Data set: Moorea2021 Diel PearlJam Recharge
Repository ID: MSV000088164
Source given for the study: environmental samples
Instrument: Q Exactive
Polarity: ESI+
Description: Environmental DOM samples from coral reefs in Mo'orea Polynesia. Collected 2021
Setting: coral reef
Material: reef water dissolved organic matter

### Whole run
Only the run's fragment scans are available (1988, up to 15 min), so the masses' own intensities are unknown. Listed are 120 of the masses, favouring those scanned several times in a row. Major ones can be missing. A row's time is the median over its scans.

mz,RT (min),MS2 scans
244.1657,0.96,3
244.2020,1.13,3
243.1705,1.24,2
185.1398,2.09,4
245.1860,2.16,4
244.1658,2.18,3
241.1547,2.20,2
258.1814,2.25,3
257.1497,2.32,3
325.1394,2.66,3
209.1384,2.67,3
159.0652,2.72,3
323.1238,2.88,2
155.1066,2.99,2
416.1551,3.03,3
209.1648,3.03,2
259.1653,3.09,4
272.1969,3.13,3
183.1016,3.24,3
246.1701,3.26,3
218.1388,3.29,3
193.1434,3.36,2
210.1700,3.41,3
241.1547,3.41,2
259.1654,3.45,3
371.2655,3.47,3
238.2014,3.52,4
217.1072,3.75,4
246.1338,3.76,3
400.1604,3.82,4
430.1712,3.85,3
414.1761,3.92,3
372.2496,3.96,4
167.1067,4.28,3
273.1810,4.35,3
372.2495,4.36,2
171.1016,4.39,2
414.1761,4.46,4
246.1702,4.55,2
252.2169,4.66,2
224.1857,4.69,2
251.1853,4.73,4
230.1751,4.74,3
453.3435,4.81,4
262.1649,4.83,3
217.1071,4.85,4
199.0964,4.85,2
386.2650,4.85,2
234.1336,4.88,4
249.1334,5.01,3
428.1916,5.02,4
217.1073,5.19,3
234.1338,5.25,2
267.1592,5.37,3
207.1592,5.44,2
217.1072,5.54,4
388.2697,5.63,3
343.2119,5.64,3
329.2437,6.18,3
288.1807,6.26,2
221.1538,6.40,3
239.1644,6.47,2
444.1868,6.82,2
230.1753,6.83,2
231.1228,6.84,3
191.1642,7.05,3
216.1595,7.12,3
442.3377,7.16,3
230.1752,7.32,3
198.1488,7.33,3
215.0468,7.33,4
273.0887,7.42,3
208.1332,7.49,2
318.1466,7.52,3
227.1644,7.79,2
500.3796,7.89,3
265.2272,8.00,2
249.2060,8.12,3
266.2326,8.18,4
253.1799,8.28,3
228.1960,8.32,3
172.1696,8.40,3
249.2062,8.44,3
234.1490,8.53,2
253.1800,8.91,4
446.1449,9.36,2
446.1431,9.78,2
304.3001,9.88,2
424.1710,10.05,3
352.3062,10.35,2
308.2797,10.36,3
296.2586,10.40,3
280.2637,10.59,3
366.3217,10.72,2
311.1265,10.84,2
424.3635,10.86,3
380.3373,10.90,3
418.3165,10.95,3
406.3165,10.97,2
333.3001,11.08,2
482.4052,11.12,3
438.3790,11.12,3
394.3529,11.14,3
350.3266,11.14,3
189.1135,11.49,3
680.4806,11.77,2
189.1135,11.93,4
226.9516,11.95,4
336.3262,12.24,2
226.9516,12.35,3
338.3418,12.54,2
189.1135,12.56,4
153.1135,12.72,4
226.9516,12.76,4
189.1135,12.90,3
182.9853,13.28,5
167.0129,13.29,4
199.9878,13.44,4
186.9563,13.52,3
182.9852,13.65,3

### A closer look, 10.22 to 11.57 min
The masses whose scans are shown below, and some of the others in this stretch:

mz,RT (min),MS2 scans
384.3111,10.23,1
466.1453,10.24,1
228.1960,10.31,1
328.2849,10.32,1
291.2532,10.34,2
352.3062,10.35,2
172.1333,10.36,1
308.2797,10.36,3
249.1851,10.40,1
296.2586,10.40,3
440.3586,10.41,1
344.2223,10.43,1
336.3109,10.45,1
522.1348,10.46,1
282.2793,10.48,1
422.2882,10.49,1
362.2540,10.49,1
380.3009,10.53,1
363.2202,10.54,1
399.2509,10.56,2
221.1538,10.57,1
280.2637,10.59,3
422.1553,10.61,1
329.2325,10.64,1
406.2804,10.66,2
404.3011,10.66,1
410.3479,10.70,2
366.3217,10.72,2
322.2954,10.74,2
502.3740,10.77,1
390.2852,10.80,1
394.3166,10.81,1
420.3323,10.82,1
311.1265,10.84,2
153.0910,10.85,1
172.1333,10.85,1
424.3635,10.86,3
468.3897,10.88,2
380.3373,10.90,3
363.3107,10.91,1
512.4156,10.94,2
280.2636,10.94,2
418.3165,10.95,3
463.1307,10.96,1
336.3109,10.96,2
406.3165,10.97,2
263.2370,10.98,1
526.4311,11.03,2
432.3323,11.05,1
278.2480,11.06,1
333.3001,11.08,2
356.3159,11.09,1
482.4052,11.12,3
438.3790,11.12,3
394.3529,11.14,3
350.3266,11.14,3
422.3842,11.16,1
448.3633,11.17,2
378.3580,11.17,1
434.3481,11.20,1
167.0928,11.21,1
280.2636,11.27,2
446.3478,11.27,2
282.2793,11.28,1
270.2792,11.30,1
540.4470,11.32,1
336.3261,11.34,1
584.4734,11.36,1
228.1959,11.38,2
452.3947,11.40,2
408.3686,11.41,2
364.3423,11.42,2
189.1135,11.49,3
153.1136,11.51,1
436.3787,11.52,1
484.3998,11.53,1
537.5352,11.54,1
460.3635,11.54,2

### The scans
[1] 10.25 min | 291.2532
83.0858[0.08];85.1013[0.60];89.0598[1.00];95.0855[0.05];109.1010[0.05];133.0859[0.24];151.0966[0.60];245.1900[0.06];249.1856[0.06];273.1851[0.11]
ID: C16H35O4+; most likely C16H34O4 as [M+H]+. No structure assigned. Likely class: Organooxygen compounds.
Fragment ions:
  m/z 83.0858 C6H11+
  m/z 85.1013 C6H13+
  m/z 95.0855 C7H11+
  m/z 109.1010 C8H13+
  m/z 151.0966 C6H15O4+

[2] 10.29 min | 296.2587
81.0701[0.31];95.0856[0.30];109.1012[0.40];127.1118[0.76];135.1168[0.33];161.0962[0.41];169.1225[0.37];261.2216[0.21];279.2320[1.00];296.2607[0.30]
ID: Composition C18H34NO2+; not identified further.
Fragment ions:
  m/z 81.0701 C6H9+
  m/z 95.0856 C7H11+
  m/z 109.1012 C8H13+
  m/z 127.1118 C8H15O+
  m/z 135.1168 C10H15+
  m/z 161.0962 C11H13O+
  m/z 169.1225 C10H17O2+
  m/z 261.2216 C18H29O+
  m/z 279.2320 C18H31O2+
  m/z 296.2607 precursor

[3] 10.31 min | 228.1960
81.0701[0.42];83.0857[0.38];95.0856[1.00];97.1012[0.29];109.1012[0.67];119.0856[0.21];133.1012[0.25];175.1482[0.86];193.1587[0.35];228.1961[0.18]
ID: Composition C13H26NO2+; not identified further. Likely class: Fatty Acyls.
Fragment ions:
  m/z 81.0701 C6H9+
  m/z 83.0857 C6H11+
  m/z 95.0856 C7H11+
  m/z 97.1012 C7H13+
  m/z 109.1012 C8H13+
  m/z 119.0856 C9H11+
  m/z 133.1012 C10H13+
  m/z 175.1482 C13H19+
  m/z 193.1587 C13H21O+
  m/z 228.1961 precursor

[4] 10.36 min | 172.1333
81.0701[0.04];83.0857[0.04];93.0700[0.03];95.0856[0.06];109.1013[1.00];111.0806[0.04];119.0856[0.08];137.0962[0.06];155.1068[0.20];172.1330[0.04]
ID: C9H18NO2+; most likely C9H14O2 as [M+NH4]+. No structure assigned.
Fragment ions:
  m/z 83.0857 C6H11+
  m/z 95.0856 C7H11+
  m/z 109.1013 C8H13+
  m/z 111.0806 C7H11O+
  m/z 119.0856 C9H11+
  m/z 137.0962 C9H13O+
  m/z 155.1068 C9H15O2+
  m/z 172.1330 precursor

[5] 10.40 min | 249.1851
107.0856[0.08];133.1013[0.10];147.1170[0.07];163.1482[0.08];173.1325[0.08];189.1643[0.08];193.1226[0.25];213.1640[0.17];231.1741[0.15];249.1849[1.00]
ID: Composition C16H25O2+; not identified further.
Fragment ions:
  m/z 107.0856 C8H11+
  m/z 133.1013 C10H13+
  m/z 147.1170 C11H15+
  m/z 163.1482 C12H19+
  m/z 173.1325 C13H17+
  m/z 189.1643 C14H21+
  m/z 193.1226 C12H17O2+
  m/z 213.1640 C16H21+
  m/z 231.1741 C16H23O+
  m/z 249.1849 precursor

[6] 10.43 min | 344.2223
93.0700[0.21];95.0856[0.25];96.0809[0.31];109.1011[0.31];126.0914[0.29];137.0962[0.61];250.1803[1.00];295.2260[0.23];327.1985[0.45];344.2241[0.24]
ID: Ion formula probably C21H30NO3+.
Fragment ions:
  m/z 93.0700 C7H9+
  m/z 95.0856 C7H11+
  m/z 96.0809 C6H10N+
  m/z 109.1011 C8H13+
  m/z 126.0914 C7H12NO+
  m/z 137.0962 C9H13O+
  m/z 250.1803 C15H24NO2+
  m/z 344.2241 precursor

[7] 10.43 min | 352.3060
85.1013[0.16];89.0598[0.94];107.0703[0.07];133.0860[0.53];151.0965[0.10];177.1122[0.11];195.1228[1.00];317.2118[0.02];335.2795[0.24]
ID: C18H42NO5+; most likely C18H38O5 as [M+NH4]+. No structure assigned. Likely class: Organooxygen compounds.
Structure candidates for C18H38O5 [M+NH4]+, most likely first:
  0.37 2-[2-[2-(2-decoxyethoxy)ethoxy]ethoxy]ethanol, CCCCCCCCCCOCCOCCOCCOCCO
  0.05 2-[2-[2-[2-(8-methylnonoxy)ethoxy]ethoxy]ethoxy]ethanol, CC(C)CCCCCCCOCCOCCOCCOCCO
  0.58 none of these
Fragment ions:
  m/z 85.1013 C6H13+
  m/z 107.0703 C4H11O3+
  m/z 151.0965 C6H15O4+
  m/z 195.1228 C8H19O5+
  m/z 335.2795 C18H39O5+

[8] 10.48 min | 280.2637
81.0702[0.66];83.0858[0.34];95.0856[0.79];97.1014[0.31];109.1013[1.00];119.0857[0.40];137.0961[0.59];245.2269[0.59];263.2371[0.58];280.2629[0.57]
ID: Composition C18H34NO+; not identified further. Likely class: Fatty Acyls.
Fragment ions:
  m/z 81.0702 C6H9+
  m/z 83.0858 C6H11+
  m/z 95.0856 C7H11+
  m/z 97.1014 C7H13+
  m/z 109.1013 C8H13+
  m/z 119.0857 C9H11+
  m/z 137.0961 C9H13O+
  m/z 245.2269 C18H29+
  m/z 263.2371 C18H31O+
  m/z 280.2629 precursor

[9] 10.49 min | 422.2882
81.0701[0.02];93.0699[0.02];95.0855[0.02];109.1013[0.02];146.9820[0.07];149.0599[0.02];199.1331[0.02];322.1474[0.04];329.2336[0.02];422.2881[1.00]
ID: Fragments with one fitting formula: 109.1013 C8H13+, 95.0855 C7H11+, 93.0699 C7H9+, 81.0701 C6H9+. No formula scored well. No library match.

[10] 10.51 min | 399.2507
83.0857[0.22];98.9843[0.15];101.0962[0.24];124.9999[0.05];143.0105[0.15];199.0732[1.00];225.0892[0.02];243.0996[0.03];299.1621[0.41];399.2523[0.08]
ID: Level 2: Tri(butoxyethyl)phosphate | C18H39O7P | [M+H]+ | CCCCOCCOP(=O)(OCCOCCCC)OCCOCCCC. Belongs to Organic phosphoric acids and derivatives.
Fragment ions:
  m/z 83.0857 C6H11+
  m/z 98.9843 H4O4P+
  m/z 101.0962 C6H13O+ (*CCOCCCC)
  m/z 124.9999 C2H6O4P+
  m/z 143.0105 C2H8O5P+
  m/z 199.0732 C6H16O5P+
  m/z 225.0892 C8H18O5P+
  m/z 243.0996 C8H20O6P+
  m/z 299.1621 C12H28O6P+ (*OP(=O)(OCCOCCCC)OCCOCCCC)
  m/z 399.2523 precursor

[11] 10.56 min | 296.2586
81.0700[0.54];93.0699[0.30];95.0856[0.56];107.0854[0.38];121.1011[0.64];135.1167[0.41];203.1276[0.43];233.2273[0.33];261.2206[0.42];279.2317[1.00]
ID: Composition C18H34NO2+; not identified further.
Fragment ions:
  m/z 81.0700 C6H9+
  m/z 93.0699 C7H9+
  m/z 95.0856 C7H11+
  m/z 107.0854 C8H11+
  m/z 121.1011 C9H13+
  m/z 135.1167 C10H15+
  m/z 233.2273 C17H29+
  m/z 261.2206 C18H29O+
  m/z 279.2317 C18H31O2+

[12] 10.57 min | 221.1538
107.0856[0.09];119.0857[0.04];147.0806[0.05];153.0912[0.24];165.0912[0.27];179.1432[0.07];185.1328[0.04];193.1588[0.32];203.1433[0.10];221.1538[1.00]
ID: Composition C14H21O2+; not identified further.
Fragment ions:
  m/z 107.0856 C8H11+
  m/z 119.0857 C9H11+
  m/z 147.0806 C10H11O+
  m/z 153.0912 C9H13O2+
  m/z 165.0912 C10H13O2+
  m/z 179.1432 C12H19O+
  m/z 185.1328 C14H17+
  m/z 193.1588 C13H21O+
  m/z 203.1433 C14H19O+
  m/z 221.1538 precursor

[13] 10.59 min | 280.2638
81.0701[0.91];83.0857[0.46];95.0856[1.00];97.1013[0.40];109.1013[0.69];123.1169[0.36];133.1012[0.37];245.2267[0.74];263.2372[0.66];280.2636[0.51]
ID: Composition C18H34NO+; not identified further.
Fragment ions:
  m/z 81.0701 C6H9+
  m/z 83.0857 C6H11+
  m/z 95.0856 C7H11+
  m/z 97.1013 C7H13+
  m/z 109.1013 C8H13+
  m/z 123.1169 C9H15+
  m/z 133.1012 C10H13+
  m/z 245.2267 C18H29+
  m/z 263.2372 C18H31O+
  m/z 280.2636 precursor

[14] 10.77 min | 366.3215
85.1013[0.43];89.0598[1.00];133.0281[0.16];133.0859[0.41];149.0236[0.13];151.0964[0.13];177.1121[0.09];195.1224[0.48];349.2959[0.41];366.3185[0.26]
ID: C19H44NO5+; most likely C19H40O5 as [M+NH4]+. No structure assigned. Likely class: Organooxygen compounds.
Fragment ions:
  m/z 85.1013 C6H13+
  m/z 151.0964 C6H15O4+
  m/z 195.1224 C8H19O5+
  m/z 349.2959 C19H41O5+
  m/z 366.3185 precursor

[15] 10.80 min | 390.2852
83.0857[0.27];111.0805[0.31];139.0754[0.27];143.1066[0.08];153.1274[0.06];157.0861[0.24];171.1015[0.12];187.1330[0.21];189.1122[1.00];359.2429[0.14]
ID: Composition C20H40NO6+; not identified further.
Fragment ions:
  m/z 83.0857 C6H11+
  m/z 111.0805 C7H11O+
  m/z 139.0754 C8H11O2+
  m/z 143.1066 C8H15O2+
  m/z 153.1274 C10H17O+
  m/z 157.0861 C8H13O3+
  m/z 171.1015 C9H15O3+
  m/z 187.1330 C10H19O3+
  m/z 189.1122 C9H17O4+
  m/z 359.2429 C19H35O6+

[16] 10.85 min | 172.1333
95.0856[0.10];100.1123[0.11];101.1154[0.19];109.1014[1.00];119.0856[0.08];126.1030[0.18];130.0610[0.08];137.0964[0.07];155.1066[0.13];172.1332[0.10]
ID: Composition C9H18NO2+; not identified further.
Fragment ions:
  m/z 95.0856 C7H11+
  m/z 109.1014 C8H13+
  m/z 119.0856 C9H11+
  m/z 137.0964 C9H13O+
  m/z 155.1066 C9H15O2+
  m/z 172.1332 precursor

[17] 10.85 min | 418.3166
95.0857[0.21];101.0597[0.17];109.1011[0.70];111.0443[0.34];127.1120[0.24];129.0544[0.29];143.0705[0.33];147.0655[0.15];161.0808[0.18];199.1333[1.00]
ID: C22H44NO6+; most likely C22H40O6 as [M+NH4]+. No structure assigned.
Fragment ions:
  m/z 95.0857 C7H11+
  m/z 101.0597 C5H9O2+
  m/z 109.1011 C8H13+
  m/z 111.0443 C6H7O2+
  m/z 127.1120 C8H15O+
  m/z 129.0544 C6H9O3+
  m/z 143.0705 C7H11O3+
  m/z 147.0655 C6H11O4+
  m/z 161.0808 C7H13O4+
  m/z 199.1333 C11H19O3+

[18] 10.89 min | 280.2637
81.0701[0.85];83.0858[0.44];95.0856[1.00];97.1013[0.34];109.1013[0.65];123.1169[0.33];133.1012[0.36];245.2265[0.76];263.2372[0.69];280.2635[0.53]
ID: Composition C18H34NO+; not identified further. Likely class: Fatty Acyls.
Fragment ions:
  m/z 81.0701 C6H9+
  m/z 83.0858 C6H11+
  m/z 95.0856 C7H11+
  m/z 97.1013 C7H13+
  m/z 109.1013 C8H13+
  m/z 123.1169 C9H15+
  m/z 133.1012 C10H13+
  m/z 245.2265 C18H29+
  m/z 263.2372 C18H31O+
  m/z 280.2635 precursor

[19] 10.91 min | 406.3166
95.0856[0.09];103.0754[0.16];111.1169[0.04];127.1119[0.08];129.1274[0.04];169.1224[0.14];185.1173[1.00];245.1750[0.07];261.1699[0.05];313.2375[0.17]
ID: C21H44NO6+; most likely C21H40O6 as [M+NH4]+. No structure assigned. Likely class: Fatty Acyls.
Fragment ions:
  m/z 95.0856 C7H11+
  m/z 103.0754 C5H11O2+
  m/z 127.1119 C8H15O+
  m/z 129.1274 C8H17O+
  m/z 169.1224 C10H17O2+
  m/z 185.1173 C10H17O3+
  m/z 245.1750 C13H25O4+
  m/z 261.1699 C13H25O5+
  m/z 313.2375 C18H33O4+

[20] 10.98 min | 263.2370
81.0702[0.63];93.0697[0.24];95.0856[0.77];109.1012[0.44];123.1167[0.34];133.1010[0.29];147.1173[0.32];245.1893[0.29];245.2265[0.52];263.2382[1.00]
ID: Composition C18H31O+; not identified further. Likely class: Fatty Acyls.
Fragment ions:
  m/z 81.0702 C6H9+
  m/z 93.0697 C7H9+
  m/z 95.0856 C7H11+
  m/z 109.1012 C8H13+
  m/z 123.1167 C9H15+
  m/z 133.1010 C10H13+
  m/z 147.1173 C11H15+
  m/z 245.2265 C18H29+
  m/z 263.2382 precursor

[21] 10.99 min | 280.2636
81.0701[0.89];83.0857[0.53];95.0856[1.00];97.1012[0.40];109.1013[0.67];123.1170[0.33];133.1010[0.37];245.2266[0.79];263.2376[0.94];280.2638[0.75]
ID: Composition C18H34NO+; not identified further. Likely class: Fatty Acyls.
Fragment ions:
  m/z 81.0701 C6H9+
  m/z 83.0857 C6H11+
  m/z 95.0856 C7H11+
  m/z 97.1012 C7H13+
  m/z 109.1013 C8H13+
  m/z 123.1170 C9H15+
  m/z 133.1010 C10H13+
  m/z 245.2266 C18H29+
  m/z 263.2376 C18H31O+
  m/z 280.2638 precursor

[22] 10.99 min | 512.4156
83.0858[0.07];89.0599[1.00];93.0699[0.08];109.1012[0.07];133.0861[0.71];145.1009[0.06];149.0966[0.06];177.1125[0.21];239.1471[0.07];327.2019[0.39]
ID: C26H58NO8+; most likely C26H54O8 as [M+NH4]+. No structure assigned. Likely class: Organooxygen compounds.
Fragment ions:
  m/z 83.0858 C6H11+
  m/z 89.0599 C4H9O2+
  m/z 93.0699 C7H9+
  m/z 109.1012 C8H13+
  m/z 133.0861 C6H13O3+
  m/z 145.1009 C11H13+
  m/z 149.0966 C10H13O+
  m/z 177.1125 C8H17O4+
  m/z 327.2019 C14H31O8+

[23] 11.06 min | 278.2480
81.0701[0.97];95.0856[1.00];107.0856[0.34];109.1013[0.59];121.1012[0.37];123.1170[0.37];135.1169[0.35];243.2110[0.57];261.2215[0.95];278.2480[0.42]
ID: Likely the lipid FA 18:3 amide (C18H31NO, [M+H]+).
Fragment ions:
  m/z 81.0701 C6H9+
  m/z 95.0856 C7H11+
  m/z 107.0856 C8H11+
  m/z 109.1013 C8H13+
  m/z 121.1012 C9H13+
  m/z 123.1170 C9H15+
  m/z 135.1169 C10H15+
  m/z 243.2110 C18H27+
  m/z 261.2215 C18H29O+
  m/z 278.2480 precursor

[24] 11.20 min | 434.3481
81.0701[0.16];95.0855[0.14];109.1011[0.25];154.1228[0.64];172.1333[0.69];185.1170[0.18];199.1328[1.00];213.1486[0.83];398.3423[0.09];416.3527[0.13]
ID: Ion formula probably C23H48NO6+. This scan alone may not settle the call.
Fragment ions:
  m/z 81.0701 C6H9+
  m/z 95.0855 C7H11+
  m/z 109.1011 C8H13+
  m/z 154.1228 C9H16NO+
  m/z 172.1333 C9H18NO2+
  m/z 185.1170 C10H17O3+
  m/z 199.1328 C11H19O3+
  m/z 213.1486 C12H21O3+

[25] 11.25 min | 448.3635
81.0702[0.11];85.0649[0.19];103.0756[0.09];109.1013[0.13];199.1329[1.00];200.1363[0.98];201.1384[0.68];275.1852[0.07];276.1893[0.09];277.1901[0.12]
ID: Ion formula probably C24H50NO6+. This scan alone may not settle the call. Some main peaks are unassigned, so the spectrum may be mixed.

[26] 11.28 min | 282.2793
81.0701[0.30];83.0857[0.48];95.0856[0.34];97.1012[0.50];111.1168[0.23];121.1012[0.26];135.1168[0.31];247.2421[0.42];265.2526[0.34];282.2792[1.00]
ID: A weak lead: FA 18:1 amide, C18H35NO, [M+H]+.
Fragment ions:
  m/z 81.0701 C6H9+
  m/z 83.0857 C6H11+
  m/z 95.0856 C7H11+
  m/z 97.1012 C7H13+
  m/z 111.1168 C8H15+
  m/z 121.1012 C9H13+
  m/z 135.1168 C10H15+
  m/z 247.2421 C18H31+
  m/z 265.2526 C18H33O+
  m/z 282.2792 precursor

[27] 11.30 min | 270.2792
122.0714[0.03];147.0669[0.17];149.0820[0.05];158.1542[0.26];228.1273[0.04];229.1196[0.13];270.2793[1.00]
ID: Ion formula probably C17H36NO+. This scan alone may not settle the call.

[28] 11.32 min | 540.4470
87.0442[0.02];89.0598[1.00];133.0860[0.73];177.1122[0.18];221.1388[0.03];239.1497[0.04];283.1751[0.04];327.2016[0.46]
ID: [M+NH4]+ of C28H58O8; a weak lead is CCCCCCCCCCCCCCOCCOCCOCCOCCOCCOCCOCCO or something close to it. Likely class: Organooxygen compounds.
Fragment ions:
  m/z 283.1751 C12H27O7+
  m/z 327.2016 C14H31O8+

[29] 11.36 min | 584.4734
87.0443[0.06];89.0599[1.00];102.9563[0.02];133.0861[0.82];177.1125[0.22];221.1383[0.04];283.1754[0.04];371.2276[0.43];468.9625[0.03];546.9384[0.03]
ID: [M+NH4]+ of C30H62O9; a weak lead is CCCCCCCCCCCCCCOCCOCCOCCOCCOCCOCCOCCOCCO or something close to it. Likely class: Organooxygen compounds.
Fragment ions:
  m/z 87.0443 C4H7O2+
  m/z 89.0599 C4H9O2+
  m/z 133.0861 C6H13O3+
  m/z 177.1125 C8H17O4+
  m/z 283.1754 C12H27O7+
  m/z 371.2276 C16H35O9+

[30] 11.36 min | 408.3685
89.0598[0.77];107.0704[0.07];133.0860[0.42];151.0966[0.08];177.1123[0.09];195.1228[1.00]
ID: [M+NH4]+ of C22H46O5; a weak lead is 2-[2-[2-(2-tetradecoxyethoxy)ethoxy]ethoxy]ethanol, CCCCCCCCCCCCCCOCCOCCOCCOCCO or something close to it. Likely class: Organooxygen compounds.
Fragment ions:
  m/z 107.0704 C4H11O3+
  m/z 151.0966 C6H15O4+
  m/z 195.1228 C8H19O5+

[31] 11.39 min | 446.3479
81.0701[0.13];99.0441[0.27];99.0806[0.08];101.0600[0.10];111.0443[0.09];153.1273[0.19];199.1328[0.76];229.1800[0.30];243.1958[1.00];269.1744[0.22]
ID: C24H48NO6+; most likely C24H44O6 as [M+NH4]+. No structure assigned.
Fragment ions:
  m/z 81.0701 C6H9+
  m/z 99.0441 C5H7O2+
  m/z 99.0806 C6H11O+
  m/z 101.0600 C5H9O2+
  m/z 111.0443 C6H7O2+
  m/z 153.1273 C10H17O+
  m/z 199.1328 C11H19O3+
  m/z 229.1800 C13H25O3+
  m/z 243.1958 C14H27O3+

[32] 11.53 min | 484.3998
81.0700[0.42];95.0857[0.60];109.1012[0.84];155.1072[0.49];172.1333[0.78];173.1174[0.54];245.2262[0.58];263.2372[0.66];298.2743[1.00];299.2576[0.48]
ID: C28H54NO5+; most likely C28H53NO5 as [M+H]+. No structure assigned.
Fragment ions:
  m/z 81.0700 C6H9+
  m/z 95.0857 C7H11+
  m/z 109.1012 C8H13+
  m/z 155.1072 C9H15O2+
  m/z 172.1333 C9H18NO2+
  m/z 173.1174 C9H17O3+
  m/z 245.2262 C18H29+
  m/z 263.2372 C18H31O+
  m/z 298.2743 C18H36NO2+
  m/z 299.2576 C18H35O3+

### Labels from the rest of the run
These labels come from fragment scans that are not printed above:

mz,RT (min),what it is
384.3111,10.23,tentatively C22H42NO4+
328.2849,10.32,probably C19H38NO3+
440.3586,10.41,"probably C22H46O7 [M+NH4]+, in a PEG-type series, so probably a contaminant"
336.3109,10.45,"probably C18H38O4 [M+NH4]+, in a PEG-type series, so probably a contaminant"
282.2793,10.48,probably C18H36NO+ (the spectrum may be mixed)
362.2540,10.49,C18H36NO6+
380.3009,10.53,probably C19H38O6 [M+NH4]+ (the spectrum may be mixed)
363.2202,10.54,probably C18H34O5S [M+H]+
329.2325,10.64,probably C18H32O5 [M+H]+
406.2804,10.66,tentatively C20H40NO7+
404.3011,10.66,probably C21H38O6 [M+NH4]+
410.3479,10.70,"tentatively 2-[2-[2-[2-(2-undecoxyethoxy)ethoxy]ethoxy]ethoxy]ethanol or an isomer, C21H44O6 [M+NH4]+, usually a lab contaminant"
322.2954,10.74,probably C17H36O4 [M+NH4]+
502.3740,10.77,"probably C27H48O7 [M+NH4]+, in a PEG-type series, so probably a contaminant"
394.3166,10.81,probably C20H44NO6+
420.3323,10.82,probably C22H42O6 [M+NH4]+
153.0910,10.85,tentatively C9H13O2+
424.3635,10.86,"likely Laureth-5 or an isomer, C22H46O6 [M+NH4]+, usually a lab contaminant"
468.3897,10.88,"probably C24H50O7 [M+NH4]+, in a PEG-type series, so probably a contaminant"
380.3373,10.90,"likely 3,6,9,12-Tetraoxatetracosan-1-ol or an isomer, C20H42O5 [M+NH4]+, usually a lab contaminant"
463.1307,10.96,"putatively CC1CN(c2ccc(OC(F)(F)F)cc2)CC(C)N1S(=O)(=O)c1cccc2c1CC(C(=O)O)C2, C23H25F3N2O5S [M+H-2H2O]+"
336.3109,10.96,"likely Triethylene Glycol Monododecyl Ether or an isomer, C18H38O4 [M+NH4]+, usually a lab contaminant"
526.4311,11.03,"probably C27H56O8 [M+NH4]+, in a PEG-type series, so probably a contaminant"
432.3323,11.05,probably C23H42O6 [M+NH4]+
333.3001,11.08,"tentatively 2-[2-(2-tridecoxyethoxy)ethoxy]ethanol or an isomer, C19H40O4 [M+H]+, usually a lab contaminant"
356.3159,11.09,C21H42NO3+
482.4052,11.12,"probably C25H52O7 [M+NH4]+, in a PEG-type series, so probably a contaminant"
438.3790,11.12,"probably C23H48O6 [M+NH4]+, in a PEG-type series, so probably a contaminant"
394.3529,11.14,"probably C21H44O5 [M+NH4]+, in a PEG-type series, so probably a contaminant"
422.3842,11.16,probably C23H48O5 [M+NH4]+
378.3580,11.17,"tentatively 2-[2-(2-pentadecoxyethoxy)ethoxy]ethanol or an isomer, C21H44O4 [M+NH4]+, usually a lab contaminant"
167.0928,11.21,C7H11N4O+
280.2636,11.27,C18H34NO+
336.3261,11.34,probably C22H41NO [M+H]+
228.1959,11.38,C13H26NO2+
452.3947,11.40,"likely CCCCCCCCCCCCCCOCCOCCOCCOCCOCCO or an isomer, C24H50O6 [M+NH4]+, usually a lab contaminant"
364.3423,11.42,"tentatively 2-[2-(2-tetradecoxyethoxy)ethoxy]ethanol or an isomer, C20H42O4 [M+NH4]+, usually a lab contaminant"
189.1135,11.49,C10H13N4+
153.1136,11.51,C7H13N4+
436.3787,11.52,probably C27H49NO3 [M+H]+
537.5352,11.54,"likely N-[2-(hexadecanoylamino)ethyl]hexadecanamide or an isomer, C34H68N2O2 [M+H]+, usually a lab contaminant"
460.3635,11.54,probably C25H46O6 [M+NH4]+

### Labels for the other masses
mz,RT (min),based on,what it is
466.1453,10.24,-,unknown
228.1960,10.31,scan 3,C13H26NO2+
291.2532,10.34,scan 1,probably C16H34O4 [M+H]+
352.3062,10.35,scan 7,"probably C18H38O5 [M+NH4]+, in a PEG-type series, so probably a contaminant"
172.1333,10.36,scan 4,probably C9H14O2 [M+NH4]+
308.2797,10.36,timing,probably [M+NH4]+ of the molecule that gives 291.2532 (C16H34O4)
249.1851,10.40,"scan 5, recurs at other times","C16H25O2+ (perhaps background, or a peak's tail)"
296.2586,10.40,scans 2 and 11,C18H34NO2+
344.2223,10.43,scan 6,tentatively C21H30NO3+
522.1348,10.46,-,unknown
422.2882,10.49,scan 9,unknown
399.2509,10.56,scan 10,"putatively Tri(butoxyethyl)phosphate, C18H39O7P [M+H]+, usually a lab contaminant"
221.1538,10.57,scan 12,C14H21O2+
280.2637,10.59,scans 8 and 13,C18H34NO+
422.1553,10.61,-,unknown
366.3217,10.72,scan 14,probably C19H40O5 [M+NH4]+
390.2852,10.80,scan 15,C20H40NO6+
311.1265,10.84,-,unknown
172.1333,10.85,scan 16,C9H18NO2+
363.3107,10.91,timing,"probably [M+H]+ of the molecule that gives 380.3373 (likely 3,6,9,12-Tetraoxatetracosan-1-ol or an isomer), usually a lab contaminant"
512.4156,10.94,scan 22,"probably C26H54O8 [M+NH4]+, in a PEG-type series, so probably a contaminant"
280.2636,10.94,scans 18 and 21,C18H34NO+
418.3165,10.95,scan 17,probably C22H40O6 [M+NH4]+
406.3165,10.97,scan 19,probably C21H40O6 [M+NH4]+
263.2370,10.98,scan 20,C18H31O+
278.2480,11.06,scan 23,"likely FA 18:3 amide, C18H31NO [M+H]+"
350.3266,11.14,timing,"probably [M+NH4]+ of the molecule that gives 333.3001 (tentatively 2-[2-(2-tridecoxyethoxy)ethoxy]ethanol or an isomer), usually a lab contaminant"
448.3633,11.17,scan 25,tentatively C24H50NO6+ (the spectrum may be mixed)
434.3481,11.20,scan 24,tentatively C23H48NO6+
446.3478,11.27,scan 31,probably C24H44O6 [M+NH4]+
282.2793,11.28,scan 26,"tentatively FA 18:1 amide, C18H35NO [M+H]+, usually a lab contaminant"
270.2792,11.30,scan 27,tentatively C17H36NO+
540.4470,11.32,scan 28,"tentatively CCCCCCCCCCCCCCOCCOCCOCCOCCOCCOCCOCCO or an isomer, C28H58O8 [M+NH4]+, usually a lab contaminant"
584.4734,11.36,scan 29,"tentatively CCCCCCCCCCCCCCOCCOCCOCCOCCOCCOCCOCCOCCO or an isomer, C30H62O9 [M+NH4]+, usually a lab contaminant"
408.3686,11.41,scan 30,"tentatively 2-[2-[2-(2-tetradecoxyethoxy)ethoxy]ethoxy]ethanol or an isomer, C22H46O5 [M+NH4]+, usually a lab contaminant"
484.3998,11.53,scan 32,probably C28H53NO5 [M+H]+

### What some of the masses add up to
- At 10.34 min, 2 masses probably come from one molecule, C16H34O4: 291.2532 [M+H]+ and 308.2797 [M+NH4]+.
- At 10.90 min, 2 masses probably come from one molecule, likely 3,6,9,12-Tetraoxatetracosan-1-ol or an isomer (C20H42O5), usually a lab contaminant: 380.3373 [M+NH4]+ and 363.3107 [M+H]+.
- At 11.08 min, 2 masses probably come from one molecule, tentatively 2-[2-(2-tridecoxyethoxy)ethoxy]ethanol or an isomer (C19H40O4), usually a lab contaminant: 333.3001 [M+H]+ and 350.3266 [M+NH4]+.